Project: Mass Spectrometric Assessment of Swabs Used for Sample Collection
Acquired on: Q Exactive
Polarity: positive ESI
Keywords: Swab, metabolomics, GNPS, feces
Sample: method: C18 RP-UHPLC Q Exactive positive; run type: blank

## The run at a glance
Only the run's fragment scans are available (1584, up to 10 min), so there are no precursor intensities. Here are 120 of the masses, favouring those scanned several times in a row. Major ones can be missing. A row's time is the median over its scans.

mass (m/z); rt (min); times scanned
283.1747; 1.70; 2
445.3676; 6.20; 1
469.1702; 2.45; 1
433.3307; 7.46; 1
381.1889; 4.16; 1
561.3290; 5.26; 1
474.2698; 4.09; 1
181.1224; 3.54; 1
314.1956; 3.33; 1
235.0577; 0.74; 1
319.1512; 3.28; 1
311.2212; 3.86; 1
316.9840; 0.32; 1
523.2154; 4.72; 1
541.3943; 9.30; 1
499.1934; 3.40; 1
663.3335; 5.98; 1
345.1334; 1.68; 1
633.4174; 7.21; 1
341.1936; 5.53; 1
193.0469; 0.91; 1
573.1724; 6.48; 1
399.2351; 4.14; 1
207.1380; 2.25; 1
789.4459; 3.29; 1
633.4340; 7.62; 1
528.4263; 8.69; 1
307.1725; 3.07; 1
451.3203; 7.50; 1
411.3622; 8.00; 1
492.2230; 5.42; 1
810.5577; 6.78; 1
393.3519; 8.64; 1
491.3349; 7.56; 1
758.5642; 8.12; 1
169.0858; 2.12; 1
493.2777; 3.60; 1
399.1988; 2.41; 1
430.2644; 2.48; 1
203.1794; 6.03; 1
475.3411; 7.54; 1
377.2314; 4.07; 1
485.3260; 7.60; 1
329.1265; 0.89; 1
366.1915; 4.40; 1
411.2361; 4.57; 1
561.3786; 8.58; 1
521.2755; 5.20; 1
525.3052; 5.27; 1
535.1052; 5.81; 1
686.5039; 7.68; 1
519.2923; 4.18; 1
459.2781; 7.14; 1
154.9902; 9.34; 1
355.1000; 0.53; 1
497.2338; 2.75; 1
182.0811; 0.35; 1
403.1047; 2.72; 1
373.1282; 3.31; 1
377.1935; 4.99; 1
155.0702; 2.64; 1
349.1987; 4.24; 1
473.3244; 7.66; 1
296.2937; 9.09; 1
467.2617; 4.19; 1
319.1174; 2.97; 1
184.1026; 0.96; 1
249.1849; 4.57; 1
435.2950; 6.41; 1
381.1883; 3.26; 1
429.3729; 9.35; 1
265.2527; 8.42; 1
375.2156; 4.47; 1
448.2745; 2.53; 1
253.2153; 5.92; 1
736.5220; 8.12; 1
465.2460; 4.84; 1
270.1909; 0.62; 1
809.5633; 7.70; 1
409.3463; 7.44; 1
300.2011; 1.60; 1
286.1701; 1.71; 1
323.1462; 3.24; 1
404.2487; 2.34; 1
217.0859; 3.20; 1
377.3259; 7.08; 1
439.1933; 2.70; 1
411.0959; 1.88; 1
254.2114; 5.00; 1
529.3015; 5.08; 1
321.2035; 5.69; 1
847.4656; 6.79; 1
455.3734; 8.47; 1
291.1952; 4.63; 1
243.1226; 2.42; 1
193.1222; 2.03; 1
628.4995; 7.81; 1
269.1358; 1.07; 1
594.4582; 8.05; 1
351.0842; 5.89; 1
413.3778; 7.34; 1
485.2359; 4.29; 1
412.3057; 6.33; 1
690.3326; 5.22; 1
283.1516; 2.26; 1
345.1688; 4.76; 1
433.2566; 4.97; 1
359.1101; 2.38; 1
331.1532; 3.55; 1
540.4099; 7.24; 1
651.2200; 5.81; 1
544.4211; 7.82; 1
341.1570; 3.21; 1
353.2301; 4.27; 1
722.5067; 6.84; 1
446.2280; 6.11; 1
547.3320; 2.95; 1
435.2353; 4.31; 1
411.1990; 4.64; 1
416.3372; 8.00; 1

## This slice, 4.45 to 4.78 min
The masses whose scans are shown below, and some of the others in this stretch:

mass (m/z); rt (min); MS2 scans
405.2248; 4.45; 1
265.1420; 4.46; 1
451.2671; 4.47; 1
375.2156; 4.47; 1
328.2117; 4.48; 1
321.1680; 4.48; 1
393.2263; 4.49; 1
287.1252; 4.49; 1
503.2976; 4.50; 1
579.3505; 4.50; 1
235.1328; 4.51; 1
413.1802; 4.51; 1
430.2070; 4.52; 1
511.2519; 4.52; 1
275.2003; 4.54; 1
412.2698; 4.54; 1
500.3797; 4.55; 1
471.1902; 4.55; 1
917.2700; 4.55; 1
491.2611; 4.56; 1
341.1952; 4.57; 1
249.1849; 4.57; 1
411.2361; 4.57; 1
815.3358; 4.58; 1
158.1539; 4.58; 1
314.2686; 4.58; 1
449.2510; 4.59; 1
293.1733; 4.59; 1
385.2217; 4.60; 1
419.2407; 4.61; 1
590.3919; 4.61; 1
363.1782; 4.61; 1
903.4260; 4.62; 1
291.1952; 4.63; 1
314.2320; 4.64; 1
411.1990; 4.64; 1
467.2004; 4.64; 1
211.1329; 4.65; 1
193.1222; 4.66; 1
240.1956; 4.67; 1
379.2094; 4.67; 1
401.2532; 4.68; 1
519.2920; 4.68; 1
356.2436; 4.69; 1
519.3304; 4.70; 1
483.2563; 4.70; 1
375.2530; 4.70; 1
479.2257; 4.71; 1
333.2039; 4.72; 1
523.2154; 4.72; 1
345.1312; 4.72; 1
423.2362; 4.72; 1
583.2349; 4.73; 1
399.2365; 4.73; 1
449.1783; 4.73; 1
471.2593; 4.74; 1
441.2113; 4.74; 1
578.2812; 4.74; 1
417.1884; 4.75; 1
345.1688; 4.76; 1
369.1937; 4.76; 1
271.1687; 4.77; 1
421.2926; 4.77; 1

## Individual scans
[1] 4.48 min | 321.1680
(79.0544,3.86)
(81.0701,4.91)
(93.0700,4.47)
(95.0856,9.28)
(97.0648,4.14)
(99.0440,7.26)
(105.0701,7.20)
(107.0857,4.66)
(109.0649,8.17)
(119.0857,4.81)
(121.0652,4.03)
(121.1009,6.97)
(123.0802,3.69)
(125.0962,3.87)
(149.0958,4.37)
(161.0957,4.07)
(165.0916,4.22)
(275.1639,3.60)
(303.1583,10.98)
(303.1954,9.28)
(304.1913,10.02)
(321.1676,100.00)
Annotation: Best ion formula, uncertain: C16H26NaO5+.
Assigned peaks: 79.0544 C6H7+; 81.0701 C6H9+; 93.0700 C7H9+; 95.0856 C7H11+; 97.0648 C6H9O+; 99.0440 C5H7O2+; 105.0701 C8H9+; 107.0857 C8H11+; 109.0649 C7H9O+; 119.0857 C9H11+; 121.0652 C8H9O+; 121.1009 C9H13+; 123.0802 C8H11O+ (C8H15NaO4 lost); 125.0962 C8H13O+ (C8H13NaO4 lost); 149.0958 C10H13O+ (C6H13NaO4 lost); 161.0957 C11H13O+; 165.0916 C10H13O2+ (C6H13NaO3 lost); 321.1676 C16H26NaO5+ (precursor)

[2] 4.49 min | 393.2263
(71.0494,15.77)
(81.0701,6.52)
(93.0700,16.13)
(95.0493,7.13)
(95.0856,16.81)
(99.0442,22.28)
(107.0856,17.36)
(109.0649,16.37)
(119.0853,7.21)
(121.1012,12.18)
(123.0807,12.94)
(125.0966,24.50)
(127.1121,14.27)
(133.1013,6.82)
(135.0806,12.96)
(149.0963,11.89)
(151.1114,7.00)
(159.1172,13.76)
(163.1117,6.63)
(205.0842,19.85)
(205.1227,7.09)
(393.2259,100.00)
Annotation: Best ion formula, uncertain: C20H34NaO6+.
Assigned peaks: 71.0494 C4H7O+; 81.0701 C6H9+; 93.0700 C7H9+; 95.0493 C6H7O+; 95.0856 C7H11+; 99.0442 C5H7O2+; 107.0856 C8H11+; 109.0649 C7H9O+; 119.0853 C9H11+; 121.1012 C9H13+; 123.0807 C8H11O+; 125.0966 C8H13O+; 127.1121 C8H15O+; 133.1013 C10H13+; 135.0806 C9H11O+; 149.0963 C10H13O+; 151.1114 C10H15O+; 159.1172 C12H15+; 163.1117 C11H15O+; 205.0842 C10H14NaO3+ (C10H20O3 lost); 205.1227 C13H17O2+; 393.2259 C20H34NaO6+ (precursor)

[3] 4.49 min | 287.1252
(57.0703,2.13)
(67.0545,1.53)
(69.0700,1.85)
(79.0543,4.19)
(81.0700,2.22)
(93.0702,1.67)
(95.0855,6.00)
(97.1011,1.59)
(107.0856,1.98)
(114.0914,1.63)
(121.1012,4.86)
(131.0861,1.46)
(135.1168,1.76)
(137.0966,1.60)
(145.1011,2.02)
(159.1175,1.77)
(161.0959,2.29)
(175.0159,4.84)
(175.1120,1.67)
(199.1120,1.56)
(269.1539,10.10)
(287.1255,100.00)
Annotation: Best ion formula, uncertain: C15H20NaO4+.
Assigned peaks: 57.0703 C4H9+; 67.0545 C5H7+; 69.0700 C5H9+; 79.0543 C6H7+; 81.0700 C6H9+; 93.0702 C7H9+ (C8H11NaO4 lost); 95.0855 C7H11+ (C8H9NaO4 lost); 97.1011 C7H13+ (C8H7NaO4 lost); 107.0856 C8H11+ (C7H9NaO4 lost); 121.1012 C9H13+ (C6H7NaO4 lost); 131.0861 C10H11+ (C5H9NaO4 lost); 135.1168 C10H15+ (C5H5NaO4 lost); 137.0966 C9H13O+ (C6H7NaO3 lost); 145.1011 C11H13+ (C4H7NaO4 lost); 159.1175 C12H15+ (C3H5NaO4 lost); 161.0959 C11H13O+ (C4H7NaO3 lost); 175.1120 C12H15O+ (C3H5NaO3 lost); 199.1120 C14H15O+; 287.1255 C15H20NaO4+ (precursor)

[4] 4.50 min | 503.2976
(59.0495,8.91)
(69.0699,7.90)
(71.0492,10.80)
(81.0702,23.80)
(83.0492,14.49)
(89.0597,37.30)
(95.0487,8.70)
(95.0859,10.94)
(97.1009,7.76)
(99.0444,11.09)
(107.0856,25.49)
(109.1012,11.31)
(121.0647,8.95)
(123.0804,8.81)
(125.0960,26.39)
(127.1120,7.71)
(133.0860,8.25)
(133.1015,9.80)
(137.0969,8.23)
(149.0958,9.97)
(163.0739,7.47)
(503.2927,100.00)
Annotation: Candidate ion formulas, none certain: C29H43O7+, score 0.13; C27H44NaO7+, score 0.12. Small ions: 133.1015 C10H13+, 133.0860 C6H13O3+, 127.1120 C8H15O+, 125.0960 C8H13O+, 123.0804 C8H11O+, 121.0647 C8H9O+, 109.1012 C8H13+, 107.0856 C8H11+, 99.0444 C5H7O2+, 97.1009 C7H13+, 95.0859 C7H11+, 89.0597 C4H9O2+, 83.0492 C5H7O+, 81.0702 C6H9+, 71.0492 C4H7O+, 69.0699 C5H9+, 59.0495 C3H7O+. Possible markers: 133.0860 (polyethylene glycol unit), 89.0597 (polyethylene glycol unit).

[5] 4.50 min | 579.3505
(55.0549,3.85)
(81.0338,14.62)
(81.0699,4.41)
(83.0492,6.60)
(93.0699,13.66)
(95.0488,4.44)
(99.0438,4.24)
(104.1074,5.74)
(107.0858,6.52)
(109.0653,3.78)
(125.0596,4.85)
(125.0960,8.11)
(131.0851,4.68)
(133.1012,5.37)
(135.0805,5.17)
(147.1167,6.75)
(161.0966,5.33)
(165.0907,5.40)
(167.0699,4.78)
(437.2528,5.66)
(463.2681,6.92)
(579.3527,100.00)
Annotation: Best ion formula, uncertain: C32H51O9+. This scan alone may not settle the call.
Assigned peaks: 55.0549 C4H7+; 81.0338 C5H5O+; 81.0699 C6H9+; 83.0492 C5H7O+; 93.0699 C7H9+; 95.0488 C6H7O+; 99.0438 C5H7O2+; 107.0858 C8H11+; 109.0653 C7H9O+; 125.0596 C7H9O2+; 125.0960 C8H13O+; 131.0851 C10H11+; 133.1012 C10H13+; 135.0805 C9H11O+; 147.1167 C11H15+; 161.0966 C11H13O+; 165.0907 C10H13O2+; 167.0699 C9H11O3+; 437.2528 C24H37O7+ (C8H14O2 lost); 463.2681 C26H39O7+ (C6H12O2 lost); 579.3527 C32H51O9+ (precursor)

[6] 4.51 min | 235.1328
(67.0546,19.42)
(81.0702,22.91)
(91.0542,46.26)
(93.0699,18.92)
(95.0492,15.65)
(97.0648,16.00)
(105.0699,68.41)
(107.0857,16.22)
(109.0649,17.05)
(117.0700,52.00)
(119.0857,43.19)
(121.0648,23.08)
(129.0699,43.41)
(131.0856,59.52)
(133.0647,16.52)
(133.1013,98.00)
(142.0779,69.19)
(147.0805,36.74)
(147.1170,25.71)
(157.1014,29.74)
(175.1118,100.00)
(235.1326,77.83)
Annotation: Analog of Eremofortin B (CC(C)=C1CC2(C)C(=CC1=O)C1OC1C(O)C2C); mass difference -14.0157, -CH2. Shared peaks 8, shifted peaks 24. Ion C14H19O3+, neutral C14H18O3. The formula is firmer than the structure.
Assigned peaks: 67.0546 C5H7+ (C9H12O3 lost); 81.0702 C6H9+ (C8H10O3 lost); 91.0542 C7H7+ (C7H12O3 lost); 93.0699 C7H9+ (C7H10O3 lost); 95.0492 C6H7O+ (C8H12O2 lost); 97.0648 C6H9O+ (C8H10O2 lost); 105.0699 C8H9+ (C6H10O3 lost); 107.0857 C8H11+ (C6H8O3 lost); 109.0649 C7H9O+ (C7H10O2 lost); 117.0700 C9H9+ (C5H10O3 lost); 119.0857 C9H11+ (C5H8O3 lost); 121.0648 C8H9O+ (C6H10O2 lost); 129.0699 C10H9+ (C4H10O3 lost); 131.0856 C10H11+ (C4H8O3 lost); 133.0647 C9H9O+ (C5H10O2 lost); 133.1013 C10H13+ (C4H6O3 lost); 142.0779 C11H10+•; 147.0805 C10H11O+ (C4H8O2 lost); 147.1170 C11H15+ (C3H4O3 lost); 157.1014 C12H13+ (C2H6O3 lost); 175.1118 C12H15O+ (C2H4O2 lost); 235.1326 C14H19O3+ (precursor)

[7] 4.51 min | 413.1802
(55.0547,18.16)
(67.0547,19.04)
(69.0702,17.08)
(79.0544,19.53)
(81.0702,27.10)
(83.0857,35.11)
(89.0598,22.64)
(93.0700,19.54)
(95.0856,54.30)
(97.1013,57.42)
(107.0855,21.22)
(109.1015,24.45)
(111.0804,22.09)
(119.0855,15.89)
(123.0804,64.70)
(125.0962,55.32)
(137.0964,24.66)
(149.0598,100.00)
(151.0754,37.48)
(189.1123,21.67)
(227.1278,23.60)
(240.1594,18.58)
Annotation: C20H29O9+; most likely C20H28O9 as [M+H]+. No structure assigned. This scan alone may not settle the call.
Assigned peaks: 55.0547 C4H7+; 67.0547 C5H7+; 69.0702 C5H9+; 79.0544 C6H7+; 81.0702 C6H9+; 83.0857 C6H11+; 89.0598 C4H9O2+; 93.0700 C7H9+; 95.0856 C7H11+; 97.1013 C7H13+; 107.0855 C8H11+; 109.1015 C8H13+; 111.0804 C7H11O+; 119.0855 C9H11+; 123.0804 C8H11O+; 125.0962 C8H13O+; 137.0964 C9H13O+; 149.0598 C9H9O2+; 151.0754 C9H11O2+; 189.1123 C9H17O4+; 227.1278 C12H19O4+ (C8H10O5 lost)

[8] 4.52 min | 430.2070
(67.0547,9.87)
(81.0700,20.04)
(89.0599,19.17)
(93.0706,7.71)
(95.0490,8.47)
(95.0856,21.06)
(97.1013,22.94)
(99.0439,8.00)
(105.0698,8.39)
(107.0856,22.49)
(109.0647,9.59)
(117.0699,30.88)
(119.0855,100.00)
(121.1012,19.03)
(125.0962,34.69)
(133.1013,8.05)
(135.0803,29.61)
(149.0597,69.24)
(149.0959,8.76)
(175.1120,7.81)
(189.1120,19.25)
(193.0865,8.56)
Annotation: Appears at about the same time as scan 7, and together they fit one molecule, C20H28O9, as [M+H]+ there and [M+NH4]+ here. So this ion is probably C20H32NO9+.
Assigned peaks: 67.0547 C5H7+; 81.0700 C6H9+; 89.0599 C4H9O2+; 93.0706 C7H9+; 95.0490 C6H7O+; 95.0856 C7H11+; 97.1013 C7H13+; 99.0439 C5H7O2+; 105.0698 C8H9+; 107.0856 C8H11+; 109.0647 C7H9O+; 117.0699 C9H9+; 119.0855 C9H11+; 121.1012 C9H13+; 125.0962 C8H13O+; 133.1013 C10H13+; 135.0803 C9H11O+; 149.0597 C9H9O2+; 149.0959 C10H13O+; 175.1120 C12H15O+; 189.1120 C9H17O4+; 193.0865 C11H13O3+

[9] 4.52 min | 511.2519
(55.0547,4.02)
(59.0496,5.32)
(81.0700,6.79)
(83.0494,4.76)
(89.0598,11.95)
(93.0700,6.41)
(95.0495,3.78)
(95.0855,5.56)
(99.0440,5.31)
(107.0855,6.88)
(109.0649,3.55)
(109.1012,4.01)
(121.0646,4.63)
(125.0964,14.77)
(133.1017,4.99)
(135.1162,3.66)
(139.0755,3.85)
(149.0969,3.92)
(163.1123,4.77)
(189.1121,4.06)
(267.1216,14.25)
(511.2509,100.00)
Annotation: Best ion formula, uncertain: C24H40NaO10+. This ion alone may not settle the call.
Assigned peaks: 55.0547 C4H7+; 59.0496 C3H7O+; 81.0700 C6H9+; 83.0494 C5H7O+; 89.0598 C4H9O2+; 93.0700 C7H9+; 95.0495 C6H7O+; 95.0855 C7H11+; 99.0440 C5H7O2+; 107.0855 C8H11+; 109.0649 C7H9O+; 109.1012 C8H13+; 121.0646 C8H9O+; 125.0964 C8H13O+; 133.1017 C10H13+; 135.1162 C10H15+; 139.0755 C8H11O2+; 149.0969 C10H13O+; 163.1123 C11H15O+; 189.1121 C9H17O4+; 511.2509 C24H40NaO10+ (precursor)

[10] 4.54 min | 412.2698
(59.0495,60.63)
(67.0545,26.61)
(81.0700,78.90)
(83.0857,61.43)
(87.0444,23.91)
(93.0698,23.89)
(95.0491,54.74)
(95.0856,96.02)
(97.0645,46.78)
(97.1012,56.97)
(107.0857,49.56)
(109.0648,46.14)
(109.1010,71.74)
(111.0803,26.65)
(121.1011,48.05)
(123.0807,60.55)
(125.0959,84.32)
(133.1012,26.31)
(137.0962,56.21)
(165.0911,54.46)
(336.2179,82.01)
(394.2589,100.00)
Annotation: Best ion formula, uncertain: C22H38NO6+.
Assigned peaks: 59.0495 C3H7O+; 67.0545 C5H7+; 81.0700 C6H9+; 83.0857 C6H11+; 87.0444 C4H7O2+; 93.0698 C7H9+; 95.0491 C6H7O+; 95.0856 C7H11+; 97.0645 C6H9O+; 97.1012 C7H13+; 107.0857 C8H11+; 109.0648 C7H9O+; 109.1010 C8H13+; 111.0803 C7H11O+; 121.1011 C9H13+; 123.0807 C8H11O+; 125.0959 C8H13O+; 133.1012 C10H13+; 137.0962 C9H13O+; 165.0911 C10H13O2+; 336.2179 C19H30NO4+ (C3H8O2 lost); 394.2589 C22H36NO5+ (H2O lost)

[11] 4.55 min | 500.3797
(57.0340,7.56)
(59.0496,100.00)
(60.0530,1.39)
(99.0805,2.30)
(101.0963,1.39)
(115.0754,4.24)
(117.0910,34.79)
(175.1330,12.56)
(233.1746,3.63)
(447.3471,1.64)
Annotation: [M+NH4]+ of C24H50O9, probably PPG (8), CC(O)COC(C)COC(C)COC(C)COC(C)COC(C)COC(C)COC(C)CO. Likely class: Organooxygen compounds.
Assigned peaks: 57.0340 C3H5O+; 59.0496 C3H7O+; 115.0754 C6H11O2+; 117.0910 C6H13O2+; 175.1330 C9H19O3+
Structure candidates for C24H50O9 [M+NH4]+, most likely first: PPG (8), CC(O)COC(C)COC(C)COC(C)COC(C)COC(C)COC(C)COC(C)CO, p=0.72; CC(O)COC(C)COC(C)COC(C)COCC(C)OCC(C)OCC(C)OCC(C)O, p=0.06; not listed, p=0.22

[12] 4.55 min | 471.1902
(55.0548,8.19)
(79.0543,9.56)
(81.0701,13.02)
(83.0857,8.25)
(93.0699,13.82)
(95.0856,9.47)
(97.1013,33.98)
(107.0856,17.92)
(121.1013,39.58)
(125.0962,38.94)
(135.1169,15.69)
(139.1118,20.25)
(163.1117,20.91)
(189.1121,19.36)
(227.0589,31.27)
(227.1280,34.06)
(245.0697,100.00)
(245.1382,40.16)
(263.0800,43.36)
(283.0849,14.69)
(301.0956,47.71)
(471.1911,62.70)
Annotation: Candidate ion formulas, none certain: C20H31N4O7S+, score 0.11. Small ions: 163.1117 C11H15O+, 139.1118 C9H15O+, 135.1169 C10H15+, 125.0962 C8H13O+, 121.1013 C9H13+, 107.0856 C8H11+, 97.1013 C7H13+, 95.0856 C7H11+, 93.0699 C7H9+, 83.0857 C6H11+, 81.0701 C6H9+, 79.0543 C6H7+, 55.0548 C4H7+.

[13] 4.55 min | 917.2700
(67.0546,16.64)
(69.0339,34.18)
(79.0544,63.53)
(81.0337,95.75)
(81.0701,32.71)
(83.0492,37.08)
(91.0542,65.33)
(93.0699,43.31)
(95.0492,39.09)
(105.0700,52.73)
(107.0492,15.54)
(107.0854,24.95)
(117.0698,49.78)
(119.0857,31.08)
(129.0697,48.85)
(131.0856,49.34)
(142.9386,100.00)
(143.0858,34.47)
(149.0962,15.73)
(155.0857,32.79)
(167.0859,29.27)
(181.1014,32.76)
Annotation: Small ions: 155.0857 C12H11+, 149.0962 C10H13O+, 143.0858 C11H11+, 131.0856 C10H11+, 129.0697 C10H9+, 119.0857 C9H11+, 117.0698 C9H9+, 107.0854 C8H11+, 107.0492 C7H7O+, 105.0700 C8H9+, 95.0492 C6H7O+, 93.0699 C7H9+, 91.0542 C7H7+, 83.0492 C5H7O+, 81.0701 C6H9+, 81.0337 C5H5O+, 79.0544 C6H7+, 69.0339 C4H5O+, 67.0546 C5H7+. Possible markers: 91.0542 (benzyl or tropylium).

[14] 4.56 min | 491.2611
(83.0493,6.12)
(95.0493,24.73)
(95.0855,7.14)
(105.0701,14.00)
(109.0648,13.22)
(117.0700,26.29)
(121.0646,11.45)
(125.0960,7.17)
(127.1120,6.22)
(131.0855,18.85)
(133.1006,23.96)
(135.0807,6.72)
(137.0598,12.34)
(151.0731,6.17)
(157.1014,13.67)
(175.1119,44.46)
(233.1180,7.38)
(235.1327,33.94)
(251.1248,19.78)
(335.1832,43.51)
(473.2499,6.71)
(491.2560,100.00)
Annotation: Candidate ion formulas, none certain: C25H40NaO8+, score 0.56. Top candidate: [M+Na]+ of C25H40O8. Assuming C25H40NaO8+: fragment formulas: 473.2499 C25H38NaO7+, 335.1832 C17H28NaO5+, 251.1248 C12H20NaO4+, 235.1327 C14H19O3+, 233.1180 C14H17O3+, 175.1119 C12H15O+, 157.1014 C12H13+, 151.0731 C7H12NaO2+, 137.0598 C8H9O2+, 135.0807 C9H11O+, 133.1006 C10H13+, 131.0855 C10H11+, 127.1120 C8H15O+, 125.0960 C8H13O+, 121.0646 C8H9O+, 117.0700 C9H9+, 109.0648 C7H9O+, 105.0701 C8H9+, 95.0855 C7H11+, 95.0493 C6H7O+, 83.0493 C5H7O+. Precursor loses H2O to 473.2499.

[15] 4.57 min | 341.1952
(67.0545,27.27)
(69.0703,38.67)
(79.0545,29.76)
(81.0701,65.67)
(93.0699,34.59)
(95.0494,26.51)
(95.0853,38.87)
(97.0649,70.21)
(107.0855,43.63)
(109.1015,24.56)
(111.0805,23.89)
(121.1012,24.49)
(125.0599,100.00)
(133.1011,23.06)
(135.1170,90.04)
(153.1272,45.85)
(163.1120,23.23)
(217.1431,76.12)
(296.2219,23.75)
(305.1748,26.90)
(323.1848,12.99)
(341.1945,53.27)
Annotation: C18H29O6+; most likely C18H28O6 as [M+H]+. No structure assigned.
Assigned peaks: 67.0545 C5H7+; 69.0703 C5H9+; 79.0545 C6H7+; 81.0701 C6H9+; 93.0699 C7H9+; 95.0494 C6H7O+; 95.0853 C7H11+; 97.0649 C6H9O+; 107.0855 C8H11+; 109.1015 C8H13+; 111.0805 C7H11O+; 121.1012 C9H13+; 125.0599 C7H9O2+; 133.1011 C10H13+; 135.1170 C10H15+; 153.1272 C10H17O+ (C8H12O5 lost); 163.1120 C11H15O+ (C7H14O5 lost); 217.1431 C11H21O4+ (C7H8O2 lost); 305.1748 C18H25O4+ (2 H2O lost); 323.1848 C18H27O5+ (H2O lost); 341.1945 C18H29O6+ (precursor)

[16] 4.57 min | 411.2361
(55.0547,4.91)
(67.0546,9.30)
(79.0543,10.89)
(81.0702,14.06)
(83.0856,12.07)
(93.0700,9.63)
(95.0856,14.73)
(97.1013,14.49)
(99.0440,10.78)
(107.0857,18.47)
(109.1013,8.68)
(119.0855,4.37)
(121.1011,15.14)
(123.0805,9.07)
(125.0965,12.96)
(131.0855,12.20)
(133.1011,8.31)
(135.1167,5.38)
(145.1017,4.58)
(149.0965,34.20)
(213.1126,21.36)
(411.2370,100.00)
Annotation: Best ion formula, uncertain: C22H35O7+. This ion alone may not settle the call.
Assigned peaks: 55.0547 C4H7+; 67.0546 C5H7+; 79.0543 C6H7+; 81.0702 C6H9+; 83.0856 C6H11+; 93.0700 C7H9+; 95.0856 C7H11+; 97.1013 C7H13+; 99.0440 C5H7O2+; 107.0857 C8H11+; 109.1013 C8H13+; 119.0855 C9H11+; 121.1011 C9H13+; 123.0805 C8H11O+; 125.0965 C8H13O+; 131.0855 C10H11+; 133.1011 C10H13+; 135.1167 C10H15+; 145.1017 C11H13+; 149.0965 C10H13O+; 213.1126 C11H17O4+ (C11H18O3 lost); 411.2370 C22H35O7+ (precursor)

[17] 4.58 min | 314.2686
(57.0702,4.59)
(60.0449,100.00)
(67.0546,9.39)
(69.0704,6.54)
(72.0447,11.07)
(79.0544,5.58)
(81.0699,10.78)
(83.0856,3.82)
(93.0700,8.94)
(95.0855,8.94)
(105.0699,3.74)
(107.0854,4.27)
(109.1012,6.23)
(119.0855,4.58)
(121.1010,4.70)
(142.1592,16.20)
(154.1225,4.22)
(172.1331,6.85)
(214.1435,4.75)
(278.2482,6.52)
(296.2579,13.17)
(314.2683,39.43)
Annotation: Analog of 3-hydroxyhexadecanoyl glycine (CCCCCCCCCCCCCC(O)CC(=O)NCC(=O)O); mass difference -15.9949, -O. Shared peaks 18, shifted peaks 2. Likely C18H35NO3, observed as [M+H]+. The formula is firmer than the structure.
Assigned peaks: 57.0702 C4H9+; 60.0449 C2H6NO+; 67.0546 C5H7+; 69.0704 C5H9+; 79.0544 C6H7+; 81.0699 C6H9+; 83.0856 C6H11+; 93.0700 C7H9+; 95.0855 C7H11+; 107.0854 C8H11+; 109.1012 C8H13+; 121.1010 C9H13+; 296.2579 C18H34NO2+ (H2O lost); 314.2683 C18H36NO3+ (precursor)

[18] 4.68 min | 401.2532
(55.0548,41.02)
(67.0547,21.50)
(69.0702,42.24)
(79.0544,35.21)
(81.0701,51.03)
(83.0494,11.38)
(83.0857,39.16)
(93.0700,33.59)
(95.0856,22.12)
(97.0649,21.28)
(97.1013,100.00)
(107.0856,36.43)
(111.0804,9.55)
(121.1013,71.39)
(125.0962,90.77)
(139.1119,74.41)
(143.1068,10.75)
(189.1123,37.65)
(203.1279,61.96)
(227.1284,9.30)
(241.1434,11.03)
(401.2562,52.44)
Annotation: [M+H]+ of C21H36O7. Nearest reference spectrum Bonactin, CCC(O)CC1CCC(C(C)C(=O)OC(C)CC2CCC(C(C)C(=O)O)O2)O1; the fit is partial, so an isomer is as likely.
Assigned peaks: 55.0548 C4H7+; 67.0547 C5H7+; 69.0702 C5H9+; 79.0544 C6H7+; 81.0701 C6H9+; 83.0494 C5H7O+; 83.0857 C6H11+; 93.0700 C7H9+; 95.0856 C7H11+; 97.0649 C6H9O+; 97.1013 C7H13+; 107.0856 C8H11+; 111.0804 C7H11O+; 121.1013 C9H13+; 125.0962 C8H13O+; 139.1119 C9H15O+; 143.1068 C8H15O2+; 401.2562 C21H37O7+ (precursor)

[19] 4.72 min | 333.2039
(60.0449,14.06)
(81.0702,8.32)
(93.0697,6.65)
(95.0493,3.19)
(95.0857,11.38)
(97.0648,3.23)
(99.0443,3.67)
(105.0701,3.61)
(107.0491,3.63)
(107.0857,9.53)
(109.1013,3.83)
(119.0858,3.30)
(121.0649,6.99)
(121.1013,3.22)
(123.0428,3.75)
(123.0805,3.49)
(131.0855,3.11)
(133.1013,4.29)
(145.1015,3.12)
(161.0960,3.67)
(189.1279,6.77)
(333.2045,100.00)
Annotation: Composition C18H30NaO4+; not identified further. This ion alone may not settle the call.
Assigned peaks: 81.0702 C6H9+; 93.0697 C7H9+; 95.0493 C6H7O+; 95.0857 C7H11+; 97.0648 C6H9O+; 99.0443 C5H7O2+; 105.0701 C8H9+; 107.0491 C7H7O+; 107.0857 C8H11+; 109.1013 C8H13+; 119.0858 C9H11+; 121.0649 C8H9O+; 121.1013 C9H13+; 123.0805 C8H11O+; 131.0855 C10H11+; 133.1013 C10H13+; 145.1015 C11H13+; 161.0960 C11H13O+; 189.1279 C13H17O+; 333.2045 C18H30NaO4+ (precursor)

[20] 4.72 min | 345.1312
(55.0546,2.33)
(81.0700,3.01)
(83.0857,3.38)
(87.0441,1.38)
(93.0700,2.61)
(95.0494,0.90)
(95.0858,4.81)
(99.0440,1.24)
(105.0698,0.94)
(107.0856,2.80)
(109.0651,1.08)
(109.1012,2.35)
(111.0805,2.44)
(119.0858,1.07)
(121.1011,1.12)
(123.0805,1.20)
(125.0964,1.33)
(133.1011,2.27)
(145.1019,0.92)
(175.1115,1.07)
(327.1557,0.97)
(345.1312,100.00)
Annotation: Best ion formula, uncertain: C17H22NaO6+. This ion alone may not settle the call.
Assigned peaks: 55.0546 C4H7+; 81.0700 C6H9+; 83.0857 C6H11+; 87.0441 C4H7O2+; 93.0700 C7H9+; 95.0494 C6H7O+; 95.0858 C7H11+; 99.0440 C5H7O2+; 105.0698 C8H9+; 107.0856 C8H11+; 109.0651 C7H9O+; 109.1012 C8H13+; 111.0805 C7H11O+; 119.0858 C9H11+; 121.1011 C9H13+; 123.0805 C8H11O+; 125.0964 C8H13O+; 133.1011 C10H13+; 145.1019 C11H13+; 175.1115 C12H15O+ (C5H7NaO5 lost); 345.1312 C17H22NaO6+ (precursor)

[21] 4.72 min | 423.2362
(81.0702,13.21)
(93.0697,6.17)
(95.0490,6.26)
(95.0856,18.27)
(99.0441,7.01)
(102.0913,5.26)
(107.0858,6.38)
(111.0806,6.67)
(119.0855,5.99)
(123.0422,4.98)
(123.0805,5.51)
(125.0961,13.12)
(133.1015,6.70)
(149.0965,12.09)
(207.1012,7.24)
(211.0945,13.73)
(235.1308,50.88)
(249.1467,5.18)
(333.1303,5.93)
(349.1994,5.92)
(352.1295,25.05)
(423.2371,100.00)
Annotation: Comes out with scan 18, and together they fit one molecule, C21H36O7, as [M+H]+ there and [M+Na]+ here. That would make the ion C21H36NaO7+.
Assigned peaks: 81.0702 C6H9+; 93.0697 C7H9+; 95.0490 C6H7O+; 95.0856 C7H11+; 99.0441 C5H7O2+; 107.0858 C8H11+; 111.0806 C7H11O+; 119.0855 C9H11+; 123.0422 C5H8NaO2+; 123.0805 C8H11O+; 125.0961 C8H13O+; 133.1015 C10H13+; 149.0965 C10H13O+; 207.1012 C12H15O3+; 211.0945 C9H16NaO4+; 235.1308 C12H20NaO3+ (C9H16O4 lost); 249.1467 C13H22NaO3+ (C8H14O4 lost); 349.1994 C18H30NaO5+ (C3H6O2 lost); 423.2371 C21H36NaO7+ (precursor)

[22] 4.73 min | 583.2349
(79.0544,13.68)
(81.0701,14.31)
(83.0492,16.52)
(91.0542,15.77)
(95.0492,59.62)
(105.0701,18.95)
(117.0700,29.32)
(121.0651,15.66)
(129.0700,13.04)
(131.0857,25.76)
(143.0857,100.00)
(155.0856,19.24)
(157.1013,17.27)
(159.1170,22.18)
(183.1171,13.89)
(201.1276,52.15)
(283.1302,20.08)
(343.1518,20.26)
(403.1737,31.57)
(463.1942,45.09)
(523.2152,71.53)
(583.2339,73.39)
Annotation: Best ion formula, uncertain: C26H40NaO13+.
Assigned peaks: 79.0544 C6H7+; 81.0701 C6H9+; 83.0492 C5H7O+; 91.0542 C7H7+; 95.0492 C6H7O+; 105.0701 C8H9+; 117.0700 C9H9+; 121.0651 C8H9O+; 129.0700 C10H9+; 131.0857 C10H11+; 143.0857 C11H11+; 155.0856 C12H11+; 157.1013 C12H13+; 159.1170 C12H15+; 183.1171 C14H15+; 201.1276 C14H17O+; 283.1302 C16H20NaO3+; 343.1518 C18H24NaO5+; 403.1737 C20H28NaO7+ (C6H12O6 lost); 463.1942 C22H32NaO9+ (C4H8O4 lost); 523.2152 C24H36NaO11+ (C2H4O2 lost); 583.2339 C26H40NaO13+ (precursor)

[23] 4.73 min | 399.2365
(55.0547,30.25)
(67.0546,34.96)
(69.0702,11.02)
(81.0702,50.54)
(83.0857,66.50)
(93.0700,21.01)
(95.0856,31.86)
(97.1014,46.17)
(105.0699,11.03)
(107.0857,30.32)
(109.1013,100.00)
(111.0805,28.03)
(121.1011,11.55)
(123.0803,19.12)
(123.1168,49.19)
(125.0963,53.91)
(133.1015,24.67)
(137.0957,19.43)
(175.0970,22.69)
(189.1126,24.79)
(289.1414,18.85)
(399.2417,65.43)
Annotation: Candidate ion formulas, none certain: C21H35O7+, score 0.56. Assuming C21H35O7+: assigned ions: 189.1126 C9H17O4+, 175.0970 C8H15O4+, 137.0957 C9H13O+, 133.1015 C10H13+, 125.0963 C8H13O+, 123.1168 C9H15+, 123.0803 C8H11O+, 121.1011 C9H13+, 111.0805 C7H11O+, 109.1013 C8H13+, 107.0857 C8H11+, 105.0699 C8H9+, 97.1014 C7H13+, 95.0856 C7H11+, 93.0700 C7H9+, 83.0857 C6H11+, 81.0702 C6H9+, 69.0702 C5H9+, 67.0546 C5H7+, 55.0547 C4H7+.

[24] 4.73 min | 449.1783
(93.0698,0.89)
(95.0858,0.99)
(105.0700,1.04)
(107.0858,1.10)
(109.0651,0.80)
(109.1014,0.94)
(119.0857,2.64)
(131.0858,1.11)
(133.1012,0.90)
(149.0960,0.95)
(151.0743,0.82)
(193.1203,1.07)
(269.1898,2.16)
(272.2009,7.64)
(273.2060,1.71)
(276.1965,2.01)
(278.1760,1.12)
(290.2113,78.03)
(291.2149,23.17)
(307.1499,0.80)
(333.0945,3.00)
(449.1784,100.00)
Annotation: Best ion formula, uncertain: C21H30NaO9+. This scan alone may not settle the call.

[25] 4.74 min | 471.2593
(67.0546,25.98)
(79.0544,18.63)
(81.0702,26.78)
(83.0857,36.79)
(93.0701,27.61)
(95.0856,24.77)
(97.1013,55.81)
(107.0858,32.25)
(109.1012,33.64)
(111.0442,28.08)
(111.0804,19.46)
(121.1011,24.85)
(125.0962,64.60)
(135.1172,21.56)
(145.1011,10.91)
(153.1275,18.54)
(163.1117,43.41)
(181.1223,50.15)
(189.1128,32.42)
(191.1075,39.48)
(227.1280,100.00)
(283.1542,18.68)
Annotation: Best ion formula, uncertain: C24H39O9+.
Assigned peaks: 67.0546 C5H7+; 79.0544 C6H7+; 81.0702 C6H9+; 83.0857 C6H11+; 93.0701 C7H9+; 95.0856 C7H11+; 97.1013 C7H13+; 107.0858 C8H11+; 109.1012 C8H13+; 111.0442 C6H7O2+; 111.0804 C7H11O+; 121.1011 C9H13+; 125.0962 C8H13O+; 135.1172 C10H15+; 145.1011 C11H13+; 153.1275 C10H17O+; 163.1117 C11H15O+; 181.1223 C11H17O2+; 189.1128 C9H17O4+; 191.1075 C12H15O2+; 227.1280 C12H19O4+; 283.1542 C15H23O5+ (C9H16O4 lost)

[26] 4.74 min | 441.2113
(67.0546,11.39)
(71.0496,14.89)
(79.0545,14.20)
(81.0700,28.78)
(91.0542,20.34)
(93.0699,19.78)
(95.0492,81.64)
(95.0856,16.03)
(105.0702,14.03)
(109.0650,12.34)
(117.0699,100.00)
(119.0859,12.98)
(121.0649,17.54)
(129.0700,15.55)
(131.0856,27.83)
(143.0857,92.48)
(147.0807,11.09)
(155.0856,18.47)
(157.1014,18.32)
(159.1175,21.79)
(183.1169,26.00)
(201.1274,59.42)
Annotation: C22H33O9+; most likely C22H32O9 as [M+H]+. No structure assigned.
Assigned peaks: 67.0546 C5H7+; 71.0496 C4H7O+; 79.0545 C6H7+; 81.0700 C6H9+; 91.0542 C7H7+; 93.0699 C7H9+; 95.0492 C6H7O+; 95.0856 C7H11+; 105.0702 C8H9+; 109.0650 C7H9O+; 117.0699 C9H9+; 119.0859 C9H11+; 121.0649 C8H9O+; 129.0700 C10H9+; 131.0856 C10H11+; 143.0857 C11H11+; 147.0807 C10H11O+; 155.0856 C12H11+; 157.1014 C12H13+; 159.1175 C12H15+; 183.1169 C14H15+; 201.1274 C14H17O+

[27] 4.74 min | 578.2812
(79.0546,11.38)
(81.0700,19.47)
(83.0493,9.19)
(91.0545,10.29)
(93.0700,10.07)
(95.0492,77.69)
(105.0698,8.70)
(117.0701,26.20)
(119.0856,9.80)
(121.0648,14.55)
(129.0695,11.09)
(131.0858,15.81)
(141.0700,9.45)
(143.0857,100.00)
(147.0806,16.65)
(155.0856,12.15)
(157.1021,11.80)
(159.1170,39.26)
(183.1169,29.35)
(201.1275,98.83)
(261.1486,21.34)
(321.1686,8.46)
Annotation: C26H44NO13+; most likely C26H40O13 as [M+NH4]+. No structure assigned.
Assigned peaks: 79.0546 C6H7+; 81.0700 C6H9+; 83.0493 C5H7O+; 91.0545 C7H7+; 93.0700 C7H9+; 95.0492 C6H7O+; 105.0698 C8H9+; 117.0701 C9H9+; 119.0856 C9H11+; 121.0648 C8H9O+; 129.0695 C10H9+; 131.0858 C10H11+; 141.0700 C11H9+; 143.0857 C11H11+; 147.0806 C10H11O+; 155.0856 C12H11+; 157.1021 C12H13+; 159.1170 C12H15+; 183.1169 C14H15+; 201.1275 C14H17O+; 261.1486 C16H21O3+; 321.1686 C18H25O5+

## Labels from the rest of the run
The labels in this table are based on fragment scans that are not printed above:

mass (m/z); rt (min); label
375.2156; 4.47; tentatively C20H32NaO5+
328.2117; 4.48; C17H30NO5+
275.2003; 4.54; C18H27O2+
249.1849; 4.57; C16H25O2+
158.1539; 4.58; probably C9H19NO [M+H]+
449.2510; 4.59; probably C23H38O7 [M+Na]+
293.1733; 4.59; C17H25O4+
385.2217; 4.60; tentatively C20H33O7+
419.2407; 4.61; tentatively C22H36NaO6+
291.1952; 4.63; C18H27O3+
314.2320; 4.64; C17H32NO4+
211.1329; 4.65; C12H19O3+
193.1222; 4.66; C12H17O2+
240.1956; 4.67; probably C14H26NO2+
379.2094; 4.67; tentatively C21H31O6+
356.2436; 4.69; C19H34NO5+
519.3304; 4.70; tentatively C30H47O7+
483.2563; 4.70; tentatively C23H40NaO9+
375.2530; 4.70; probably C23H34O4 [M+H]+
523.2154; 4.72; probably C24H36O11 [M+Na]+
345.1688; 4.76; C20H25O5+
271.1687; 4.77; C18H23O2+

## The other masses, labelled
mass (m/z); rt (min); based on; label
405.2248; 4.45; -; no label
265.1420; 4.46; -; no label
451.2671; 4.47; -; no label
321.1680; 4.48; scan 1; tentatively C16H26NaO5+
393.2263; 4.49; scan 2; tentatively C20H34NaO6+
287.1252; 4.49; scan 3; tentatively C15H20NaO4+
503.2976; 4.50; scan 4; no label
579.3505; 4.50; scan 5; tentatively C32H51O9+
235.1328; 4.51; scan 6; C14H19O3+
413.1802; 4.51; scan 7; probably C20H28O9 [M+H]+
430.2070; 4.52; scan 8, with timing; probably [M+NH4]+ of the molecule that gives 413.1802 (C20H28O9)
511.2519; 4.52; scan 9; tentatively C24H40NaO10+
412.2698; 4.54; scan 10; tentatively C22H38NO6+
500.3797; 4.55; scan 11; likely PPG (8), C24H50O9 [M+NH4]+, usually a lab contaminant
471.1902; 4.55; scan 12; no label
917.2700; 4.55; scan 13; no label
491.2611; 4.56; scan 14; no label
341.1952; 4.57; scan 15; probably C18H28O6 [M+H]+
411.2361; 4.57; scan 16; tentatively C22H35O7+
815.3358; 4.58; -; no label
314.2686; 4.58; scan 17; probably C18H35NO3 [M+H]+
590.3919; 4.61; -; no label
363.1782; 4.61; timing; probably [M+Na]+ of the molecule that gives 341.1952 (C18H28O6)
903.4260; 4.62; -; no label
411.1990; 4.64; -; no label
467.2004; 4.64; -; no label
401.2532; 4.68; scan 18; tentatively Bonactin or an isomer, C21H36O7 [M+H]+
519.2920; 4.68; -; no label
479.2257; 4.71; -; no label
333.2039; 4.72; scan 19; probably C18H30NaO4+
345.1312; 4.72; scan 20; tentatively C17H22NaO6+
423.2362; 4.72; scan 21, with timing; probably [M+Na]+ of the molecule that gives 401.2532 (tentatively Bonactin or an isomer)
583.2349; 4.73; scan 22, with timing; probably [M+Na]+ of the molecule that gives 578.2812 (C26H40O13)
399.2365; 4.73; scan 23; no label
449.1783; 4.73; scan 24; tentatively C21H30NaO9+
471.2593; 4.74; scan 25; tentatively C24H39O9+
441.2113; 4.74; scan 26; probably C22H32O9 [M+H]+
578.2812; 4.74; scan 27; probably C26H40O13 [M+NH4]+
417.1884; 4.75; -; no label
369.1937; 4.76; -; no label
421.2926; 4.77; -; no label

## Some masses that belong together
- At 4.51 min, 2 masses probably come from one molecule, C20H28O9: 413.1802 [M+H]+ and 430.2070 [M+NH4]+.
- At 4.57 min, 2 masses probably come from one molecule, C18H28O6: 341.1952 [M+H]+ and 363.1782 [M+Na]+.
- At 4.68 min, 2 masses probably come from one molecule, tentatively Bonactin or an isomer (C21H36O7): 401.2532 [M+H]+ and 423.2362 [M+Na]+.
- At 4.74 min, 2 masses probably come from one molecule, C26H40O13: 578.2812 [M+NH4]+ and 583.2349 [M+Na]+.